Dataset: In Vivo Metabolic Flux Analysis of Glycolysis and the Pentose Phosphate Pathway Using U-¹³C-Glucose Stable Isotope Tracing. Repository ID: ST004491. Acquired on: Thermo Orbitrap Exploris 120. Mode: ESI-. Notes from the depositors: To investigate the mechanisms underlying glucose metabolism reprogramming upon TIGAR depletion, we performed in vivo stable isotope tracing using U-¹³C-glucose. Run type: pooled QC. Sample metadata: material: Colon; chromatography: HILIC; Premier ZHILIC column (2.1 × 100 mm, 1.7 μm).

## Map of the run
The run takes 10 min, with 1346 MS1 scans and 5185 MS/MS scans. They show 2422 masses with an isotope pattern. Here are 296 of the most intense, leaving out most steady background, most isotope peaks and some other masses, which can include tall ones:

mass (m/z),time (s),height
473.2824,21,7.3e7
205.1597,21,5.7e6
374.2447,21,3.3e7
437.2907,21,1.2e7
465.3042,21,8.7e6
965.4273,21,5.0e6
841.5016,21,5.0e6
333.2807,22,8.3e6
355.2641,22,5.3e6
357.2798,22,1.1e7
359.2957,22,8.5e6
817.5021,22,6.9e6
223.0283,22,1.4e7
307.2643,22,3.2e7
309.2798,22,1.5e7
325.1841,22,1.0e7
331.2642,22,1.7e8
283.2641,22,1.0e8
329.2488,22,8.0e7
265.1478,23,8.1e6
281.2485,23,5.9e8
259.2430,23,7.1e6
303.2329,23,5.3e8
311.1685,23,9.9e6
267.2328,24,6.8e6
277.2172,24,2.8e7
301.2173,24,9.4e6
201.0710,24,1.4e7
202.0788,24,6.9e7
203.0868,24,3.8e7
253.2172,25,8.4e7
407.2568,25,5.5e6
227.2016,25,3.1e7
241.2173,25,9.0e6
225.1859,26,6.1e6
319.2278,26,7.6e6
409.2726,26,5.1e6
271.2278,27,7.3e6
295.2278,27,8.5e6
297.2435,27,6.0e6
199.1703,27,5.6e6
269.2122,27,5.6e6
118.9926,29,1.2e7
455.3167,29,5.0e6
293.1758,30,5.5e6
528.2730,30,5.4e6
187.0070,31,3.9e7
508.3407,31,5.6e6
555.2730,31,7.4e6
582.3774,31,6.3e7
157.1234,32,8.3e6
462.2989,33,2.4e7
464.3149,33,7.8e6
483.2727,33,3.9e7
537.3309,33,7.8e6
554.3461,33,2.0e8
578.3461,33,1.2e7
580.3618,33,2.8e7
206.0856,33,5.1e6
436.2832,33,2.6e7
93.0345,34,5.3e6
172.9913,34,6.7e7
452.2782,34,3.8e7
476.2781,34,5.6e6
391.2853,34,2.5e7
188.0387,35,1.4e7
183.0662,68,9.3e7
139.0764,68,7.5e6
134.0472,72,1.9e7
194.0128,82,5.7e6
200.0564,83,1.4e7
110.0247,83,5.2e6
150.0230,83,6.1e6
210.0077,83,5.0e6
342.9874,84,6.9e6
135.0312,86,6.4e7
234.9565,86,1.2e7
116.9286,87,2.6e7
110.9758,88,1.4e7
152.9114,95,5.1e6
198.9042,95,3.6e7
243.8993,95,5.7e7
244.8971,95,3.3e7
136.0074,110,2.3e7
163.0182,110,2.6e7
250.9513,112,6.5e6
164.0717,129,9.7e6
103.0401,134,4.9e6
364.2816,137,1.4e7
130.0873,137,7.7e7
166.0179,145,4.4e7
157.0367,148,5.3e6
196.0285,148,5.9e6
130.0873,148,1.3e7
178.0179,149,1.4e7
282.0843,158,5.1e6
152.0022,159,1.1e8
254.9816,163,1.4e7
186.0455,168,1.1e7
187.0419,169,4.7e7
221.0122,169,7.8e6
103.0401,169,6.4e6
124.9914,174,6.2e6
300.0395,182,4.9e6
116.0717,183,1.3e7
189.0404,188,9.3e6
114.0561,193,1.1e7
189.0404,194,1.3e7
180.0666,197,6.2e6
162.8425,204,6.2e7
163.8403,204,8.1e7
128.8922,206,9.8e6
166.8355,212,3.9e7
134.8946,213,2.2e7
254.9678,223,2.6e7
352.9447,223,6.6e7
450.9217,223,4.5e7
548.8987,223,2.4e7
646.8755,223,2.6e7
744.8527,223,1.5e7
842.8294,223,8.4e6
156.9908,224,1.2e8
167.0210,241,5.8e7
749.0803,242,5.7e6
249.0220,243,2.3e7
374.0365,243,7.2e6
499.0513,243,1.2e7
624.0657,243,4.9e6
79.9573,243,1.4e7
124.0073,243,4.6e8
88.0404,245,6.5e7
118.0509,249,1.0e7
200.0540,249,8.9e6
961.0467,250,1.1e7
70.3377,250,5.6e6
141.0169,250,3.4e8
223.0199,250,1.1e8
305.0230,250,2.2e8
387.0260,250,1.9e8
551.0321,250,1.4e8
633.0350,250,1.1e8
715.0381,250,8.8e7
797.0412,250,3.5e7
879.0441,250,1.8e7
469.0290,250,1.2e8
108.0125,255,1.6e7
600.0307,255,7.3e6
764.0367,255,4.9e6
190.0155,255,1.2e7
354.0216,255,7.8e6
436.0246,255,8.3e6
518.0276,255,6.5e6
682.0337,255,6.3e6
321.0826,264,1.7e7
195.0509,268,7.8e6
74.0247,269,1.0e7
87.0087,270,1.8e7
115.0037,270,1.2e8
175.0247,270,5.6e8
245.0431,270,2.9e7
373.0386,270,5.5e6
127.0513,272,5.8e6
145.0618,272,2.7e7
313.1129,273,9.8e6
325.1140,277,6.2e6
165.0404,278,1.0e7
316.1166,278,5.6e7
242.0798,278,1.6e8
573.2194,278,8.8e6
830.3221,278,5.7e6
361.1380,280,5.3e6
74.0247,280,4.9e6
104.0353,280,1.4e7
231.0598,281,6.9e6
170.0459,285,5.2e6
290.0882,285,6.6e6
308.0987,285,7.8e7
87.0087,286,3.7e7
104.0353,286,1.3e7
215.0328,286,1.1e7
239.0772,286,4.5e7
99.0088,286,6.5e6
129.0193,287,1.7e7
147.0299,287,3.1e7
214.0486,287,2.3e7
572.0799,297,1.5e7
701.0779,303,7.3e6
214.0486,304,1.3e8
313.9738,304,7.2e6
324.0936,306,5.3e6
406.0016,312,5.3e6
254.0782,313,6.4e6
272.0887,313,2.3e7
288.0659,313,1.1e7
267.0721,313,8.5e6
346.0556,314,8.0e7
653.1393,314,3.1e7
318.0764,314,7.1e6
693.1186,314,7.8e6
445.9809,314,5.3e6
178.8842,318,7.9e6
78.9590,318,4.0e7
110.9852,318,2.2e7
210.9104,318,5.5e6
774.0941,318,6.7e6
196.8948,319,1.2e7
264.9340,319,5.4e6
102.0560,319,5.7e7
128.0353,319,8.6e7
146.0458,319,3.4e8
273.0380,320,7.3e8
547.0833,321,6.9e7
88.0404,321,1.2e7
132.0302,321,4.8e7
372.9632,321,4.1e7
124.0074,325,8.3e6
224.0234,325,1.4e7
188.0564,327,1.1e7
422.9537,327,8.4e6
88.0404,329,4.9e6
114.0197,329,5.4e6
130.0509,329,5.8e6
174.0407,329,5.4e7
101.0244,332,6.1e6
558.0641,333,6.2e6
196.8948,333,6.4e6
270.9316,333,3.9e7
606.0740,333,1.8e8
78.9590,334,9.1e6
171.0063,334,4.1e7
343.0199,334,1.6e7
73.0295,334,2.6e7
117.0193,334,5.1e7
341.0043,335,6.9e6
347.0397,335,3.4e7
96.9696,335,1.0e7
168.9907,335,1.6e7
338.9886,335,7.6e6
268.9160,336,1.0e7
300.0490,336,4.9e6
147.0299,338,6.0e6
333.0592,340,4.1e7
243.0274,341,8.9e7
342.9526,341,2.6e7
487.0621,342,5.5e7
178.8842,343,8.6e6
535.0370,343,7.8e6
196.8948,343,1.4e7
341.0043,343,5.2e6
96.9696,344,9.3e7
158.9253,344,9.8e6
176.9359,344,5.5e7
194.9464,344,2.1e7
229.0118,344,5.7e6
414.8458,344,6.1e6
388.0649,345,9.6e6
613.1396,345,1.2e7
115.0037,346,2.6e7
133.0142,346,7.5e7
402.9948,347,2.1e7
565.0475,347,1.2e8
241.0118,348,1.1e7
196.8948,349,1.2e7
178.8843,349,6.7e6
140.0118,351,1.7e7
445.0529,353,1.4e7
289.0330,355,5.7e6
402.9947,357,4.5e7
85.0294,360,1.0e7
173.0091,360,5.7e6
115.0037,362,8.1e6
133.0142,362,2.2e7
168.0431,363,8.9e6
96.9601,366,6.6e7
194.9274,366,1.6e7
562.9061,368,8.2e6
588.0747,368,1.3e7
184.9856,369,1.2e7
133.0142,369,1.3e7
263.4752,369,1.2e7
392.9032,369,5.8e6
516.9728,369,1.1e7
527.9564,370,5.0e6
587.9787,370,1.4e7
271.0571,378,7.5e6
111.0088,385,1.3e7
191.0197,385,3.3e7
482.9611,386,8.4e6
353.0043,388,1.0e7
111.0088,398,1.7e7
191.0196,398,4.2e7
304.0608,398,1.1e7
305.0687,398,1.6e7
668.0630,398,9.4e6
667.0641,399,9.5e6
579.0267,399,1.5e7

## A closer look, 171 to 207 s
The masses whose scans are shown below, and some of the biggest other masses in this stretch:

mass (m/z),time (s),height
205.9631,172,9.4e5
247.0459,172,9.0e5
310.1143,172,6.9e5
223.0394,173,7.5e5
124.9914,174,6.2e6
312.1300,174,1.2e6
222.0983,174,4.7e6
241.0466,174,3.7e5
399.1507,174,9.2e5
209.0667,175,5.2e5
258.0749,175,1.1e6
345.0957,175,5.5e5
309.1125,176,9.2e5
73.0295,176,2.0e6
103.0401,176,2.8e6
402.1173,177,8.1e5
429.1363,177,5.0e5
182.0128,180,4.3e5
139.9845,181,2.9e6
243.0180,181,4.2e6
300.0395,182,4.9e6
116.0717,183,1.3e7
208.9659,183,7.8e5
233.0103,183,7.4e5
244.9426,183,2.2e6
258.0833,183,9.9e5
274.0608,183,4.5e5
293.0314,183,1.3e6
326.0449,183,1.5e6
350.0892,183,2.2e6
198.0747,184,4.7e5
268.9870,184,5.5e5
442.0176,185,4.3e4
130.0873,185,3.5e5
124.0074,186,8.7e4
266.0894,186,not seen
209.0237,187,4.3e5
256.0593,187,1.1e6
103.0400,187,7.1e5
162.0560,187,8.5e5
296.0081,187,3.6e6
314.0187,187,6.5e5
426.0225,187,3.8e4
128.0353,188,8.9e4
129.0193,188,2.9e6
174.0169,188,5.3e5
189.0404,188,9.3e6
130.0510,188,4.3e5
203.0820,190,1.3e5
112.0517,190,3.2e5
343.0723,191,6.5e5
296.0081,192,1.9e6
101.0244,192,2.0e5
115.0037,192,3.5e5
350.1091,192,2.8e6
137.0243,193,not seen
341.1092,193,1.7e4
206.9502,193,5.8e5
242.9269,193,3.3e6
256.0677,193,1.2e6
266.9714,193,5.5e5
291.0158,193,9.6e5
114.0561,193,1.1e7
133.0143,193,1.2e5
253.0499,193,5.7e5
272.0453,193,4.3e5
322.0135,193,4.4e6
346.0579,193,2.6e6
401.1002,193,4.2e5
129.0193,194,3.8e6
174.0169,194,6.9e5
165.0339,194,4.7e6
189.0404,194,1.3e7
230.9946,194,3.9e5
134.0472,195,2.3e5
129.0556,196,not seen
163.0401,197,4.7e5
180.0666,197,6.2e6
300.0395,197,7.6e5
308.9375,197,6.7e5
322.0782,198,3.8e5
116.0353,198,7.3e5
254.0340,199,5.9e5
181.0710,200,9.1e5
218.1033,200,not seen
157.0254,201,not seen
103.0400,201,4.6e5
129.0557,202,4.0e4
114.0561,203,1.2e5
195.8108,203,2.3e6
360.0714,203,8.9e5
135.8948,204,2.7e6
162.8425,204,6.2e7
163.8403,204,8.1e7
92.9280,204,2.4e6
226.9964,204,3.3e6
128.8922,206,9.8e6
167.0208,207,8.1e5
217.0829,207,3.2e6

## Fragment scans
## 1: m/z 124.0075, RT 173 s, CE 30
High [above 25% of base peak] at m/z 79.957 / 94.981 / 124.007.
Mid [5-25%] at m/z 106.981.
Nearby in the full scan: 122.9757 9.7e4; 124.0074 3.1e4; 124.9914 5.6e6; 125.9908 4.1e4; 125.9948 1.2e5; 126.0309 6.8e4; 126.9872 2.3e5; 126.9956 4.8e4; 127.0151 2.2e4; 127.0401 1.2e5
C2H7NO3S, seen as [M-H]-; assigned to Taurine, NCCS(=O)(=O)O. (p = 0.92).
Assigned peaks: 124.007 C2H6NO3S- (precursor) | 106.981 C2H3O3S- (NH3 lost) | 94.981 CH3O3S- (CH3N lost)
Candidates for C2H7NO3S [M-H]-, with the chance of each: Taurine, NCCS(=O)(=O)O (0.92) | none of these (0.08)

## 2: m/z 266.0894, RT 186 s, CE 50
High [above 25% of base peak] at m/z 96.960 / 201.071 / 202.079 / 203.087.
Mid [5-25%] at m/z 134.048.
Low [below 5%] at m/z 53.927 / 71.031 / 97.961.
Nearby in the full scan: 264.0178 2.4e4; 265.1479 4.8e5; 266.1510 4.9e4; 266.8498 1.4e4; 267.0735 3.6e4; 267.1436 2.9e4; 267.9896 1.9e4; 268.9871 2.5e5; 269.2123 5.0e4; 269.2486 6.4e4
Best ion formula, uncertain: C10H12N5O4-. Much of the strong signal is not assigned to this ion.

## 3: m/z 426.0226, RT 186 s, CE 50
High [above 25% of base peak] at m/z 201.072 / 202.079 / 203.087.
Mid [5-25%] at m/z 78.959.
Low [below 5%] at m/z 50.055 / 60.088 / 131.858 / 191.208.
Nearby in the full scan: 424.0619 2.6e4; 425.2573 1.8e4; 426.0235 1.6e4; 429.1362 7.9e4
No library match. Formula candidates: C17H18BrClN3O3-, score 0.34.

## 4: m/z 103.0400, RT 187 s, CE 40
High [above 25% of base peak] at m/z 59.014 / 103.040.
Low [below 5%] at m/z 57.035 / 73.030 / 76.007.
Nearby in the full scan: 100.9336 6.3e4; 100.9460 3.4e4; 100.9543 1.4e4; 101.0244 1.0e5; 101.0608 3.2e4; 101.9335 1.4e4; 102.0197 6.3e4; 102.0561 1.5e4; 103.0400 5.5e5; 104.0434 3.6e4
Composition C4H7O3-; not identified further. (p = 1.00).
Assigned peaks: 103.040 C4H7O3- (precursor) | 59.014 C2H3O2- (C2H4O lost)

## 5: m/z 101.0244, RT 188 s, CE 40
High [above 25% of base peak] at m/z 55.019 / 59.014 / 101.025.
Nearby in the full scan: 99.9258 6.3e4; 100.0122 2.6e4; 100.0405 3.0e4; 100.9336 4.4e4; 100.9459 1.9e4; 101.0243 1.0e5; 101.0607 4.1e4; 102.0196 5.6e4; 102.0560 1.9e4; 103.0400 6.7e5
Composition C4H5O3-; not identified further. (p = 1.00).
Assigned peaks: 101.025 C4H5O3- (precursor) | 59.014 C2H3O2- (C2H2O lost) | 55.019 C3H3O- (CH2O2 lost)

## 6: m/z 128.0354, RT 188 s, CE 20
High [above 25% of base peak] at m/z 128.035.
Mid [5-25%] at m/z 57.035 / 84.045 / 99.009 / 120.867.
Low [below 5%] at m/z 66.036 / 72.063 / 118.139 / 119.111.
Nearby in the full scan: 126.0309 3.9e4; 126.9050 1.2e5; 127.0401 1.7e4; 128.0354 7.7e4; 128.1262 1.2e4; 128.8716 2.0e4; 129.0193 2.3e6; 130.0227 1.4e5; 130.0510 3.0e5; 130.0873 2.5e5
Composition C5H6NO3-; not identified further. (p = 0.95).
Assigned peaks: 128.035 C5H6NO3- (precursor) | 99.009 C4H3O3- (CH3N lost) | 84.045 C4H6NO- (CO2 lost) | 66.036 C4H4N- (CH2O3 lost) | 57.035 C3H5O- (C2HNO2 lost)

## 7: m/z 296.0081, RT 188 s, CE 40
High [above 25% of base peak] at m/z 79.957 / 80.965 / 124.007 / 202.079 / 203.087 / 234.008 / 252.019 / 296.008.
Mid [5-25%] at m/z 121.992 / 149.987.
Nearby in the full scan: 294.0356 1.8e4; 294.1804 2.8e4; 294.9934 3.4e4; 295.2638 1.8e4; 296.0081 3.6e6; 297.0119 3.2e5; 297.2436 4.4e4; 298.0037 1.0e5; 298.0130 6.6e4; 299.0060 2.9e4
Likely formula C8H11NO9S ([M-H]-, ion C8H10NO9S-). (p = 0.87).
Assigned peaks: 296.008 C8H10NO9S- (precursor) | 252.019 C7H10NO7S- (CO2 lost) | 234.008 C7H8NO6S- (CH2O3 lost) | 149.987 C3H4NO4S- | 124.007 C2H6NO3S- | 121.992 C2H4NO3S- | 80.965 HO3S-

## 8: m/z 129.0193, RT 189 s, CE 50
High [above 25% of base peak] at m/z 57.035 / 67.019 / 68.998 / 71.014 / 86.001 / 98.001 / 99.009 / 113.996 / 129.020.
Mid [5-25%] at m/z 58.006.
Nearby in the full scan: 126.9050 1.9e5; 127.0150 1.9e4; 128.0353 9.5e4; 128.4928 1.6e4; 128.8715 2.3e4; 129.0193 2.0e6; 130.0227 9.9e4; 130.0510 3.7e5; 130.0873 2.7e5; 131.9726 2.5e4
Composition C5H5O4-; not identified further. (p = 1.00).
Assigned peaks: 129.020 C5H5O4- (precursor) | 113.996 C4H2O4-• | 99.009 C4H3O3- (CH2O lost) | 98.001 C4H2O3-• | 71.014 C3H3O2- (C2H2O2 lost) | 68.998 C3HO2- (C2H4O2 lost) | 67.019 C4H3O- (CH2O3 lost) | 57.035 C3H5O- (C2O3 lost)

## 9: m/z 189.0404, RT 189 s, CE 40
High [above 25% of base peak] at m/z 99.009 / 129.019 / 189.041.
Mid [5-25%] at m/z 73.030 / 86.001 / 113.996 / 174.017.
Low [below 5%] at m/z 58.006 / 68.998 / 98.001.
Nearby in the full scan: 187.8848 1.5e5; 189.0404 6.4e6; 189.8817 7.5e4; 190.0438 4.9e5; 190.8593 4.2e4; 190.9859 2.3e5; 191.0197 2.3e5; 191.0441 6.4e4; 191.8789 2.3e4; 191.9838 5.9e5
Composition C7H9O6-; not identified further. (p = 1.00).
Assigned peaks: 189.041 C7H9O6- (precursor) | 174.017 C6H6O6-• | 129.019 C5H5O4- (C2H4O2 lost) | 113.996 C4H2O4-• | 99.009 C4H3O3- (C3H6O3 lost) | 73.030 C3H5O2-

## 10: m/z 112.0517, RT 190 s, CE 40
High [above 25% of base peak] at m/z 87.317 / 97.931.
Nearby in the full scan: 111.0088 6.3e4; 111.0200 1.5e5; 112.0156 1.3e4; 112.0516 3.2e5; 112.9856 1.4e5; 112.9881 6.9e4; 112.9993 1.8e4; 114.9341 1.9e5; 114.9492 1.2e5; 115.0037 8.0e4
Best ion formula, uncertain: C4H6N3O-. Possibly formed in the source. Much of the strong signal is not assigned to this ion.

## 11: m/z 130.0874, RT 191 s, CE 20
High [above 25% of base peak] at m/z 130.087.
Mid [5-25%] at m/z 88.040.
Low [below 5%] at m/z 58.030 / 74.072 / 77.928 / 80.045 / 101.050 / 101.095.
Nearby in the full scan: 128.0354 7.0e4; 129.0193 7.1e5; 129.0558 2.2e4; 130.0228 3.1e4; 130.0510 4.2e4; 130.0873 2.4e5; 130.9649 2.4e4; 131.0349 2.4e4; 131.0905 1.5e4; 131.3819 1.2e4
Composition C6H12NO2-; not identified further. (p = 0.97).
Assigned peaks: 130.087 C6H12NO2- (precursor) | 88.040 C3H6NO2- (C3H6 lost) | 58.030 C2H4NO- (C4H8O lost)

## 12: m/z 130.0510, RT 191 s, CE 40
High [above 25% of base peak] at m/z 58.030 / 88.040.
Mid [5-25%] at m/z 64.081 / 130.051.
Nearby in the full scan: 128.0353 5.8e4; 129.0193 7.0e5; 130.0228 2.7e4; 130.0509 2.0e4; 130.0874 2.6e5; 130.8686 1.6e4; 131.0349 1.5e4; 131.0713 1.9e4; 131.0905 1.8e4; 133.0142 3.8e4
Composition C5H8NO3-; not identified further. (p = 1.00).
Assigned peaks: 130.051 C5H8NO3- (precursor) | 88.040 C3H6NO2- (C2H2O lost) | 58.030 C2H4NO- (C3H4O2 lost)

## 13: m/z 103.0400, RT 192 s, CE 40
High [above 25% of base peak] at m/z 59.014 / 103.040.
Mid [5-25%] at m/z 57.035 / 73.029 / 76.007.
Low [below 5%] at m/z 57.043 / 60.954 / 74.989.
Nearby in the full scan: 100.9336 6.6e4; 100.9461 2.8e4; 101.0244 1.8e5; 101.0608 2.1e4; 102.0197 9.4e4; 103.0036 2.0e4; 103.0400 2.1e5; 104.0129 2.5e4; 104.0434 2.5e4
Composition C4H7O3-; not identified further. (p = 1.00).
Assigned peaks: 103.040 C4H7O3- (precursor) | 73.029 C3H5O2- (CH2O lost) | 59.014 C2H3O2- (C2H4O lost) | 57.035 C3H5O- (CH2O2 lost)

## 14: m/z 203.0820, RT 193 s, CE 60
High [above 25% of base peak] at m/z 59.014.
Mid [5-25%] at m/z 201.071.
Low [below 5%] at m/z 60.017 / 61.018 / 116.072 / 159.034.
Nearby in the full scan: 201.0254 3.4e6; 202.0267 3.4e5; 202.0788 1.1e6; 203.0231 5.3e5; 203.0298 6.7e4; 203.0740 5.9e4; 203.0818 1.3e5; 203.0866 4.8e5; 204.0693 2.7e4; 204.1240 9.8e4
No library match. Formula candidates: C11H11N2O2-, score 0.34. By mass alone: 59.014 C2H3O2-. The spectrum may be mixed.

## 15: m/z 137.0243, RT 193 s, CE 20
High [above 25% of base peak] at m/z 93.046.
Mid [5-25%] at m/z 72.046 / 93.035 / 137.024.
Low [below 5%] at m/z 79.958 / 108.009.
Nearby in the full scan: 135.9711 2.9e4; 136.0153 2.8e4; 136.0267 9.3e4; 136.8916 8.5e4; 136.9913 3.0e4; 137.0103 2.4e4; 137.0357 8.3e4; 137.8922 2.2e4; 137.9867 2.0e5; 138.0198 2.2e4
Likely formula C7H6O3 ([M-H]-, ion C7H5O3-).

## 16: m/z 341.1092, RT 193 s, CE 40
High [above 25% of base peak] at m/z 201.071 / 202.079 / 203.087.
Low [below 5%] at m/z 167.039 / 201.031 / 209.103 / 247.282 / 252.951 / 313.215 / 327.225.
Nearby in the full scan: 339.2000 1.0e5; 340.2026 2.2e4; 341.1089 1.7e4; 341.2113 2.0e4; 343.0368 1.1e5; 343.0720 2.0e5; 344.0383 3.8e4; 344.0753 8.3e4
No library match. Formula candidates: C24H18Cl-, score 0.55; C15H22N2O3PS-, score 0.14. The first would be C24H19Cl as [M-H]-. The spectrum may be mixed.

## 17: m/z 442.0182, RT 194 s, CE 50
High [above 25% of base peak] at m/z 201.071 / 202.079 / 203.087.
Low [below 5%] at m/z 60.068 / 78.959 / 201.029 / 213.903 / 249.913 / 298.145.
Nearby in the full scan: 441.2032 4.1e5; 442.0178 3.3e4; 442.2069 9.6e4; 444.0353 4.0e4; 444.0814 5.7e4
Likely copper adduct ion: CuC14H19O12-. (p = 0.54) The spectrum may be mixed.

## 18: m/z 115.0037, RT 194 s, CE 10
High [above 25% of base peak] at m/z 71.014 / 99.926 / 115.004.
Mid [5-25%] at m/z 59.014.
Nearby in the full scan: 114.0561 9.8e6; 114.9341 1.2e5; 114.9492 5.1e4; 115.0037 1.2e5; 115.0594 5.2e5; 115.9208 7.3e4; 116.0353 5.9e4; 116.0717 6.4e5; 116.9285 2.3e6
Likely formula C4H4O4 ([M-H]-, ion C4H3O4-). (p = 0.95) The spectrum may be mixed.
Assigned peaks: 115.004 C4H3O4- (precursor) | 71.014 C3H3O2- (CO2 lost) | 59.014 C2H3O2- (C2O2 lost)
Candidates for C4H4O4 [M-H]-, with the chance of each: Fumaric acid, O=C(O)C=CC(=O)O (0.17) | 4-hydroxy-5-methyl-1,3-dioxol-2-one, Cc1oc(=O)oc1O (0.05) | 3-hydroxy-4-oxobut-2-enoic acid, O=CC(O)=CC(=O)O (0.04) | none of these (0.74)

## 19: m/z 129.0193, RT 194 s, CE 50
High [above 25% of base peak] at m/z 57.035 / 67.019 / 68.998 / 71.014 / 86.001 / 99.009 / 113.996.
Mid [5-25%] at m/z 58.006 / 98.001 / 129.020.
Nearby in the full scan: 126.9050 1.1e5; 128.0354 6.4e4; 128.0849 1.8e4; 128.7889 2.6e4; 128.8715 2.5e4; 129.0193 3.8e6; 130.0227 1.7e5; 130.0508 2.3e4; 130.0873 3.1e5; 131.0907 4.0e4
Composition C5H5O4-; not identified further. (p = 1.00).
Assigned peaks: 129.020 C5H5O4- (precursor) | 113.996 C4H2O4-• | 99.009 C4H3O3- (CH2O lost) | 98.001 C4H2O3-• | 71.014 C3H3O2- (C2H2O2 lost) | 68.998 C3HO2- (C2H4O2 lost) | 67.019 C4H3O- (CH2O3 lost) | 57.035 C3H5O- (C2O3 lost)

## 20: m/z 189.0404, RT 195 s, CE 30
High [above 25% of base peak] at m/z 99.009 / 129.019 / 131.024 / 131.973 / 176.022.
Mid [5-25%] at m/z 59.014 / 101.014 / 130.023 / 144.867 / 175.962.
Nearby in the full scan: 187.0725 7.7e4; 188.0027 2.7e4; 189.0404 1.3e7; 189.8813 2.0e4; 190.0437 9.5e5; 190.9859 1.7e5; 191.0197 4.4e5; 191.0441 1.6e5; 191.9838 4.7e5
Best ion formula, uncertain: C7H9O6-. Much of the strong signal is not assigned to this ion.

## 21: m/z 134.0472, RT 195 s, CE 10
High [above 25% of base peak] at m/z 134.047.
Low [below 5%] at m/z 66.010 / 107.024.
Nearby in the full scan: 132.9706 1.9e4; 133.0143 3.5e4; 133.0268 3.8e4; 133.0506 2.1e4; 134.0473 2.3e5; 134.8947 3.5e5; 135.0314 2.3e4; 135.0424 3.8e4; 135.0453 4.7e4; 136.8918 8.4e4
Composition C5H4N5-; not identified further. (p = 1.00)

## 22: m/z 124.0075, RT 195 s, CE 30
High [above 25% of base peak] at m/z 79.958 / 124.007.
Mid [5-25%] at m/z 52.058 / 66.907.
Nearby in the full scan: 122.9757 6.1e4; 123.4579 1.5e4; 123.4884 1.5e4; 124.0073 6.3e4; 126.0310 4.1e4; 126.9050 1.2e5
Likely formula C2H7NO3S ([M-H]-, ion C2H6NO3S-). (p = 0.92).
Candidates for C2H7NO3S [M-H]-, with the chance of each: Taurine, NCCS(=O)(=O)O (0.48) | dimethylsulfamic acid, CN(C)S(=O)(=O)O (0.04) | ethylsulfamic acid, CCNS(=O)(=O)O (0.03) | none of these (0.45)

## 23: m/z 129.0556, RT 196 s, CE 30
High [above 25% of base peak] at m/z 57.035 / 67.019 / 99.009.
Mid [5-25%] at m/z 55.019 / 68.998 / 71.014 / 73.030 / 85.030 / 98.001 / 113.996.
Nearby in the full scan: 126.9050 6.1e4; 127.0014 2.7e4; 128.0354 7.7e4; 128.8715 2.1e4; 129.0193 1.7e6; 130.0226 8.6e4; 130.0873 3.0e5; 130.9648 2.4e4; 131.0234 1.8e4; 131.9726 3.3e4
Composition C6H9O3-; not identified further. (p = 1.00).
Assigned peaks: 99.009 C4H3O3- (C2H6 lost) | 85.030 C4H5O2- (C2H4O lost) | 73.030 C3H5O2- (C3H4O lost) | 71.014 C3H3O2- (C3H6O lost) | 68.998 C3HO2- (C3H8O lost) | 67.019 C4H3O- (C2H6O2 lost) | 57.035 C3H5O- (C3H4O2 lost) | 55.019 C3H3O- (C3H6O2 lost)

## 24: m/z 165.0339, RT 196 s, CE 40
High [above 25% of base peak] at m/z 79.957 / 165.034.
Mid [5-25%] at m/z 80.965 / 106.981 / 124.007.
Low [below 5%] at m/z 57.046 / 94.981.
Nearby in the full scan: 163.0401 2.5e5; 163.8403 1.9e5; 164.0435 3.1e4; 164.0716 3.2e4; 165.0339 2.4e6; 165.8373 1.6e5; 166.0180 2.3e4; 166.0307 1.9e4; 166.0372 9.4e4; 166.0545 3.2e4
Likely formula C4H10N2O3S ([M-H]-, ion C4H9N2O3S-). (p = 0.94). Likely class: Organic sulfonic acids and derivatives.
Assigned peaks: 165.034 C4H9N2O3S- (precursor) | 124.007 C2H6NO3S- (C2H3N lost) | 106.981 C2H3O3S- (C2H6N2 lost) | 80.965 HO3S- (C4H8N2 lost)
Candidates for C4H10N2O3S [M-H]-, with the chance of each: CC(N)=NCCS(=O)(=O)O (in silico) (0.15) | NC=CNCCS(=O)(=O)O (in silico) (0.05) | none of these (0.80)

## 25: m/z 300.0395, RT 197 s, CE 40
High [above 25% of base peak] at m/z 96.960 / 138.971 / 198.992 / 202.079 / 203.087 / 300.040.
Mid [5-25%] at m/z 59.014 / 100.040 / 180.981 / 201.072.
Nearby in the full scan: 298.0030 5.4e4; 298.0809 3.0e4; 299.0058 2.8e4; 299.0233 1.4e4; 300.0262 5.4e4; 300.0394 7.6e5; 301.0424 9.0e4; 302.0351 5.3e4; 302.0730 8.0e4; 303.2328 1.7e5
Composition C8H14NO9S-; not identified further. (p = 0.99).
Assigned peaks: 300.040 C8H14NO9S- (precursor) | 198.992 C4H7O7S- | 180.981 C4H5O6S- | 138.971 C2H3O5S- | 100.040 C4H6NO2- | 96.960 HO4S- | 59.014 C2H3O2-

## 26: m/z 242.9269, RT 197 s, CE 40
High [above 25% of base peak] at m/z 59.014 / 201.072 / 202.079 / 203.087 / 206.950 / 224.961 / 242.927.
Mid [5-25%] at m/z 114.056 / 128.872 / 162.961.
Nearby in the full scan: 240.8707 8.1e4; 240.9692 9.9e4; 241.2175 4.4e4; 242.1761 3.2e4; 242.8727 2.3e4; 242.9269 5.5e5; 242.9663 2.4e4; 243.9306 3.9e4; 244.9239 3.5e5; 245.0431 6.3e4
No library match. Formula: undetermined. Losses from the precursor: HCl to 206.950, HPO3 to 162.961.

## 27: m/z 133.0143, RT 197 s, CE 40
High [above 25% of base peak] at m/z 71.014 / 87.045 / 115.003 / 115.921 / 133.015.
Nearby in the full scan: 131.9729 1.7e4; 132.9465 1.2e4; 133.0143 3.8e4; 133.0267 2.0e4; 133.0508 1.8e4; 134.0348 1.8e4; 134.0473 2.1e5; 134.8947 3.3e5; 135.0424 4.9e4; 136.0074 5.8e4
Composition C4H5O5-; not identified further. (p = 1.00).
Assigned peaks: 133.015 C4H5O5- (precursor) | 115.003 C4H3O4- (H2O lost) | 71.014 C3H3O2- (CH2O3 lost)

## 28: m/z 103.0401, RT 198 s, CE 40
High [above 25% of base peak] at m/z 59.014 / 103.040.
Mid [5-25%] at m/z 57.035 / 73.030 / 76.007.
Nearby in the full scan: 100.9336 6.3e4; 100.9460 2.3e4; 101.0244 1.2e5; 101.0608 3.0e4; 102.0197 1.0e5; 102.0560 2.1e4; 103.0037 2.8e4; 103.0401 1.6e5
Composition C4H7O3-; not identified further. (p = 1.00).
Assigned peaks: 103.040 C4H7O3- (precursor) | 73.030 C3H5O2- (CH2O lost) | 59.014 C2H3O2- (C2H4O lost) | 57.035 C3H5O- (CH2O2 lost)

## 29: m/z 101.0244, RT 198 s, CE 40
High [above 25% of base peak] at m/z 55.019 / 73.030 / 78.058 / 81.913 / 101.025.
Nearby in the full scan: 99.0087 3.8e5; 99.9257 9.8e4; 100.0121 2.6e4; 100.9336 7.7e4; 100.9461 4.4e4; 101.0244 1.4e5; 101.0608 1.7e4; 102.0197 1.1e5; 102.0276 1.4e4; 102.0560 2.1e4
Composition C4H5O3-; not identified further. (p = 0.99).
Assigned peaks: 101.025 C4H5O3- (precursor) | 73.030 C3H5O2- (CO lost) | 55.019 C3H3O- (CH2O2 lost)

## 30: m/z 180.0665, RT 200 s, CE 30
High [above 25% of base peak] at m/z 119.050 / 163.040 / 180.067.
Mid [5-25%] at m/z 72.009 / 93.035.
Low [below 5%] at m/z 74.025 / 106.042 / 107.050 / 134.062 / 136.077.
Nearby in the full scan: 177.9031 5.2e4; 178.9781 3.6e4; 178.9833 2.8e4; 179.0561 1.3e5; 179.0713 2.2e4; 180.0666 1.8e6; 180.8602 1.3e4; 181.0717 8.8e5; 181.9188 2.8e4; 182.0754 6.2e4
[M-H]-, C9H11NO3, NC(Cc1ccc(O)cc1)C(=O)O, Tyrosine [level 2].
Assigned peaks: 180.067 C9H10NO3- (precursor) | 163.040 C9H7O3- (NH3 lost) | 136.077 C8H10NO- (CO2 lost) | 134.062 C8H8NO- (CH2O2 lost) | 119.050 C8H7O- (CH3NO2 lost) | 107.050 C7H7O- from *Cc1ccc(O)cc1 | 93.035 C6H5O- from *c1ccc(O)cc1 | 74.025 C2H4NO2- glycinate | 72.009 C2H2NO2-

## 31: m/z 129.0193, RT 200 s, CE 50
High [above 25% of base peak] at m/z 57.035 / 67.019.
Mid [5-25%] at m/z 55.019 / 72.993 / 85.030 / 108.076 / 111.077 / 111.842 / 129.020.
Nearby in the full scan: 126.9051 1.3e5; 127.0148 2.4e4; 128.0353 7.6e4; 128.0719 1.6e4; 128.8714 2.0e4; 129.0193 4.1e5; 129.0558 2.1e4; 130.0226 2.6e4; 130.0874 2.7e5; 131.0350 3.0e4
Composition C5H5O4-; not identified further. (p = 1.00).
Assigned peaks: 129.020 C5H5O4- (precursor) | 85.030 C4H5O2- (CO2 lost) | 72.993 C2HO3- (C3H4O lost) | 67.019 C4H3O- (CH2O3 lost) | 57.035 C3H5O- (C2O3 lost) | 55.019 C3H3O- (C2H2O3 lost)

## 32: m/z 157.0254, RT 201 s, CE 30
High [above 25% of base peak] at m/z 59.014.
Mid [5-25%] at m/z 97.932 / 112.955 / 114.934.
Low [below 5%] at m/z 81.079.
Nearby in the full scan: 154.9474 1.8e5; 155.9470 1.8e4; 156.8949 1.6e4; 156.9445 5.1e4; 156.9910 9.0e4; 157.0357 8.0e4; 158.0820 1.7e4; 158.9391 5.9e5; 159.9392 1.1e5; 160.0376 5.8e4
Likely formula C5H6N2O4 ([M-H]-, ion C5H5N2O4-). (p = 0.91).
Assigned peaks: 59.014 C2H3O2- (C3H2N2O2 lost)

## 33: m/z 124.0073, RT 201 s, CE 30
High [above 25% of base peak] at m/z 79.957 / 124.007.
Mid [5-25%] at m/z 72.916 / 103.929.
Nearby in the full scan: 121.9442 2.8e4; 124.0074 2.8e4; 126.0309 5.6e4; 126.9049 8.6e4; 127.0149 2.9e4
Likely formula C2H7NO3S ([M-H]-, ion C2H6NO3S-). (p = 0.98).
Candidates for C2H7NO3S [M-H]-, with the chance of each: Taurine, NCCS(=O)(=O)O (0.48) | N-hydroxyethanesulfonimidic acid, CCS(=O)(O)=NO (0.05) | dimethylsulfamic acid, CN(C)S(=O)(=O)O (0.05) | 1-aminoethanesulfonic acid, CC(N)S(=O)(=O)O (0.03) | none of these (0.39)

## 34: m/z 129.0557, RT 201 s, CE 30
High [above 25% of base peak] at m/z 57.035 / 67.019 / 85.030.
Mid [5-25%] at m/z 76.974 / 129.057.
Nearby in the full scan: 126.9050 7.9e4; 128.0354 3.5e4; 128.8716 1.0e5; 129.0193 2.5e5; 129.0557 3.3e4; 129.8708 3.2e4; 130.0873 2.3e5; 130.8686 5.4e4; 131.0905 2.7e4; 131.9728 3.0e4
Composition C6H9O3-; not identified further. (p = 1.00).
Assigned peaks: 129.057 C6H9O3- (precursor) | 85.030 C4H5O2- (C2H4O lost) | 67.019 C4H3O- (C2H6O2 lost) | 57.035 C3H5O- (C3H4O2 lost)

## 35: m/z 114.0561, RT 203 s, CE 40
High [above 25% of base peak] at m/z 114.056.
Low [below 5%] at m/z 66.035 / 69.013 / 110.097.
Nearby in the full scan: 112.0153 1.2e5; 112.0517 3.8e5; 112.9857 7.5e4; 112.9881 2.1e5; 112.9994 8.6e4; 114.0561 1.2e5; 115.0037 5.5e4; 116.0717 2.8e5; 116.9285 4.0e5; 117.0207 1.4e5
Likely formula C5H9NO2 ([M-H]-, ion C5H8NO2-).

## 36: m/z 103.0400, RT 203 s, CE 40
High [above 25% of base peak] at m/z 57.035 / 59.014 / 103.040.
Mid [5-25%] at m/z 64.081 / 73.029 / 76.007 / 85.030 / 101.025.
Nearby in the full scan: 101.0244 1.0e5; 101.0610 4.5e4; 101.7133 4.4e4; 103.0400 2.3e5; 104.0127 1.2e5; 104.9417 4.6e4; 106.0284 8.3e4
Composition C4H7O3-; not identified further. (p = 1.00).
Assigned peaks: 103.040 C4H7O3- (precursor) | 85.030 C4H5O2- (H2O lost) | 73.029 C3H5O2- (CH2O lost) | 59.014 C2H3O2- (C2H4O lost) | 57.035 C3H5O- (CH2O2 lost)

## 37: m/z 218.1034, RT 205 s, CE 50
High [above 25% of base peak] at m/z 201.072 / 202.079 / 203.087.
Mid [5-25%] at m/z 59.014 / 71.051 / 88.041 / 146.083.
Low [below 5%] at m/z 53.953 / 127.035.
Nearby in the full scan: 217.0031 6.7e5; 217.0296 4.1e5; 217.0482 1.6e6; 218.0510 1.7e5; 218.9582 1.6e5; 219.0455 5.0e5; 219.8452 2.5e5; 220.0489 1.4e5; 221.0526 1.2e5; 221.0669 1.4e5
Composition C9H16NO5-; not identified further. Much of the strong signal is not assigned to this ion.

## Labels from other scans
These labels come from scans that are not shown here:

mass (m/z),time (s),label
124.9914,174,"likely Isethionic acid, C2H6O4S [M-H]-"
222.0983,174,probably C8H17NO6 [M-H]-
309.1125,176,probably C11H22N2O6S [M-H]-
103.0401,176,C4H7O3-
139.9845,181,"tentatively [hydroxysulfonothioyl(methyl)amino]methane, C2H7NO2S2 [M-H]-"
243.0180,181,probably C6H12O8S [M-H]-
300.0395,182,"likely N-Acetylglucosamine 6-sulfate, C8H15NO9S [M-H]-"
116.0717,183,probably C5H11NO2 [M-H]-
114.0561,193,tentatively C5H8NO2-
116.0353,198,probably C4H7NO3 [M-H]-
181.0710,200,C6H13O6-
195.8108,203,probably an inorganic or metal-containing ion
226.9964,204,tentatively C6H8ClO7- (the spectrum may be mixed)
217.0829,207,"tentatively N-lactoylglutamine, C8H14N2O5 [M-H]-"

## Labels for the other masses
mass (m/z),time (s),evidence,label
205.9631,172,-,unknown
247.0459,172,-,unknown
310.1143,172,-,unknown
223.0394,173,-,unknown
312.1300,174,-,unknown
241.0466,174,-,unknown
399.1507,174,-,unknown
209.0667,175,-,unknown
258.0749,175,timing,probably [M+Cl]- of the molecule that gives 222.0983 (C8H17NO6)
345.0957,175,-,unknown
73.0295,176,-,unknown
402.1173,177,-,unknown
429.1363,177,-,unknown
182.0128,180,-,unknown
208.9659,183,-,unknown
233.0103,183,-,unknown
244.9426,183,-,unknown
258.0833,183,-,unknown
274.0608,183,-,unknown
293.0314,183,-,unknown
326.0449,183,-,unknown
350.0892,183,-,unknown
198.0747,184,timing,probably [M-H+CH3COONa]- of the molecule that gives 116.0717 (C5H11NO2)
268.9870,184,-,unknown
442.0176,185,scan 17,probably a copper adduct ion
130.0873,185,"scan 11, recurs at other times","C6H12NO2- (perhaps background, or a peak's tail)"
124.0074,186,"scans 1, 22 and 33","Taurine, C2H7NO3S [M-H]-"
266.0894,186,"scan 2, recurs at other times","tentatively C10H12N5O4- (the spectrum may be mixed) (not in the survey scan, so doubtful) (perhaps background, or a peak's tail)"
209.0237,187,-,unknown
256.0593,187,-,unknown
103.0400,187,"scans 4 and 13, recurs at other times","C4H7O3- (perhaps background, or a peak's tail)"
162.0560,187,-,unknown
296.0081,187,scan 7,probably C8H11NO9S [M-H]-
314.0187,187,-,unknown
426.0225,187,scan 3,unknown
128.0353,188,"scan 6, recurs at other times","C5H6NO3- (perhaps background, or a peak's tail)"
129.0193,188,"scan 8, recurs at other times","C5H5O4- (perhaps background, or a peak's tail)"
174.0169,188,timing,probably an in-source fragment of the molecule that gives 189.0404 (C7H9O6-)
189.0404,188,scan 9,C7H9O6-
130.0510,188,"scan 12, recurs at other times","C5H8NO3- (perhaps background, or a peak's tail)"
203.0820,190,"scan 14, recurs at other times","unknown (perhaps background, or a peak's tail)"
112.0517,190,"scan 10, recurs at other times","tentatively C4H6N3O- (the spectrum may be mixed) (perhaps background, or a peak's tail)"
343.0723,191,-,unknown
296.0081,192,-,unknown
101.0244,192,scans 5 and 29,C4H5O3-
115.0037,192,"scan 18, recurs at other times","probably C4H4O4 [M-H]- (the spectrum may be mixed) (perhaps background, or a peak's tail)"
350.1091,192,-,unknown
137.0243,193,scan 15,"probably C7H6O3 [M-H]- (not in the survey scan, so doubtful)"
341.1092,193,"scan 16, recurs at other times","unknown (perhaps background, or a peak's tail)"
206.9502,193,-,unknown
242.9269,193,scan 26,unknown
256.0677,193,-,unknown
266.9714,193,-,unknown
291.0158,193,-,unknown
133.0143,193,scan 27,C4H5O5-
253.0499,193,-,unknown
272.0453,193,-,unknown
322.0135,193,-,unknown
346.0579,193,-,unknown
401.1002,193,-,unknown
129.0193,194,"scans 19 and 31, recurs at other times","C5H5O4- (perhaps background, or a peak's tail)"
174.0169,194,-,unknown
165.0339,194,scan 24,probably C4H10N2O3S [M-H]-
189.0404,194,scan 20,tentatively C7H9O6- (the spectrum may be mixed)
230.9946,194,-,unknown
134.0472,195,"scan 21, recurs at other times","C5H4N5- (perhaps background, or a peak's tail)"
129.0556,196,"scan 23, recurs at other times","C6H9O3- (not in the survey scan, so doubtful) (perhaps background, or a peak's tail)"
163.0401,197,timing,probably an in-source fragment of the molecule that gives 180.0666 (putatively Tyrosine)
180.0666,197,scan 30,"putatively Tyrosine, C9H11NO3 [M-H]-"
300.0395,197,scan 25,C8H14NO9S-
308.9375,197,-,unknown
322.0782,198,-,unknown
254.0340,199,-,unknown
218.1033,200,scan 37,"probably C9H16NO5- (the spectrum may be mixed) (not in the survey scan, so doubtful)"
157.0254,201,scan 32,"probably C5H6N2O4 [M-H]- (not in the survey scan, so doubtful)"
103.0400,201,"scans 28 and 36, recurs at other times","C4H7O3- (perhaps background, or a peak's tail)"
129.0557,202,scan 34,C6H9O3-
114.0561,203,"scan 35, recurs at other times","probably C5H9NO2 [M-H]- (perhaps background, or a peak's tail)"
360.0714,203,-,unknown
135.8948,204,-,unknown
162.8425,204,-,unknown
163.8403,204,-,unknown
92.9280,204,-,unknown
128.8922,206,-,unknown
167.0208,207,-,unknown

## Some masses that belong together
- At 174 s, 2 masses probably come from one molecule, C8H17NO6: 222.0983 [M-H]- and 258.0749 [M+Cl]-.
- At 183 s, 2 masses probably come from one molecule, C5H11NO2: 116.0717 [M-H]- and 198.0747 [M-H+CH3COONa]-.
- At 197 s, 2 masses probably come from one molecule, putatively Tyrosine (C9H11NO3): 180.0666 [M-H]- and 163.0401 fragment.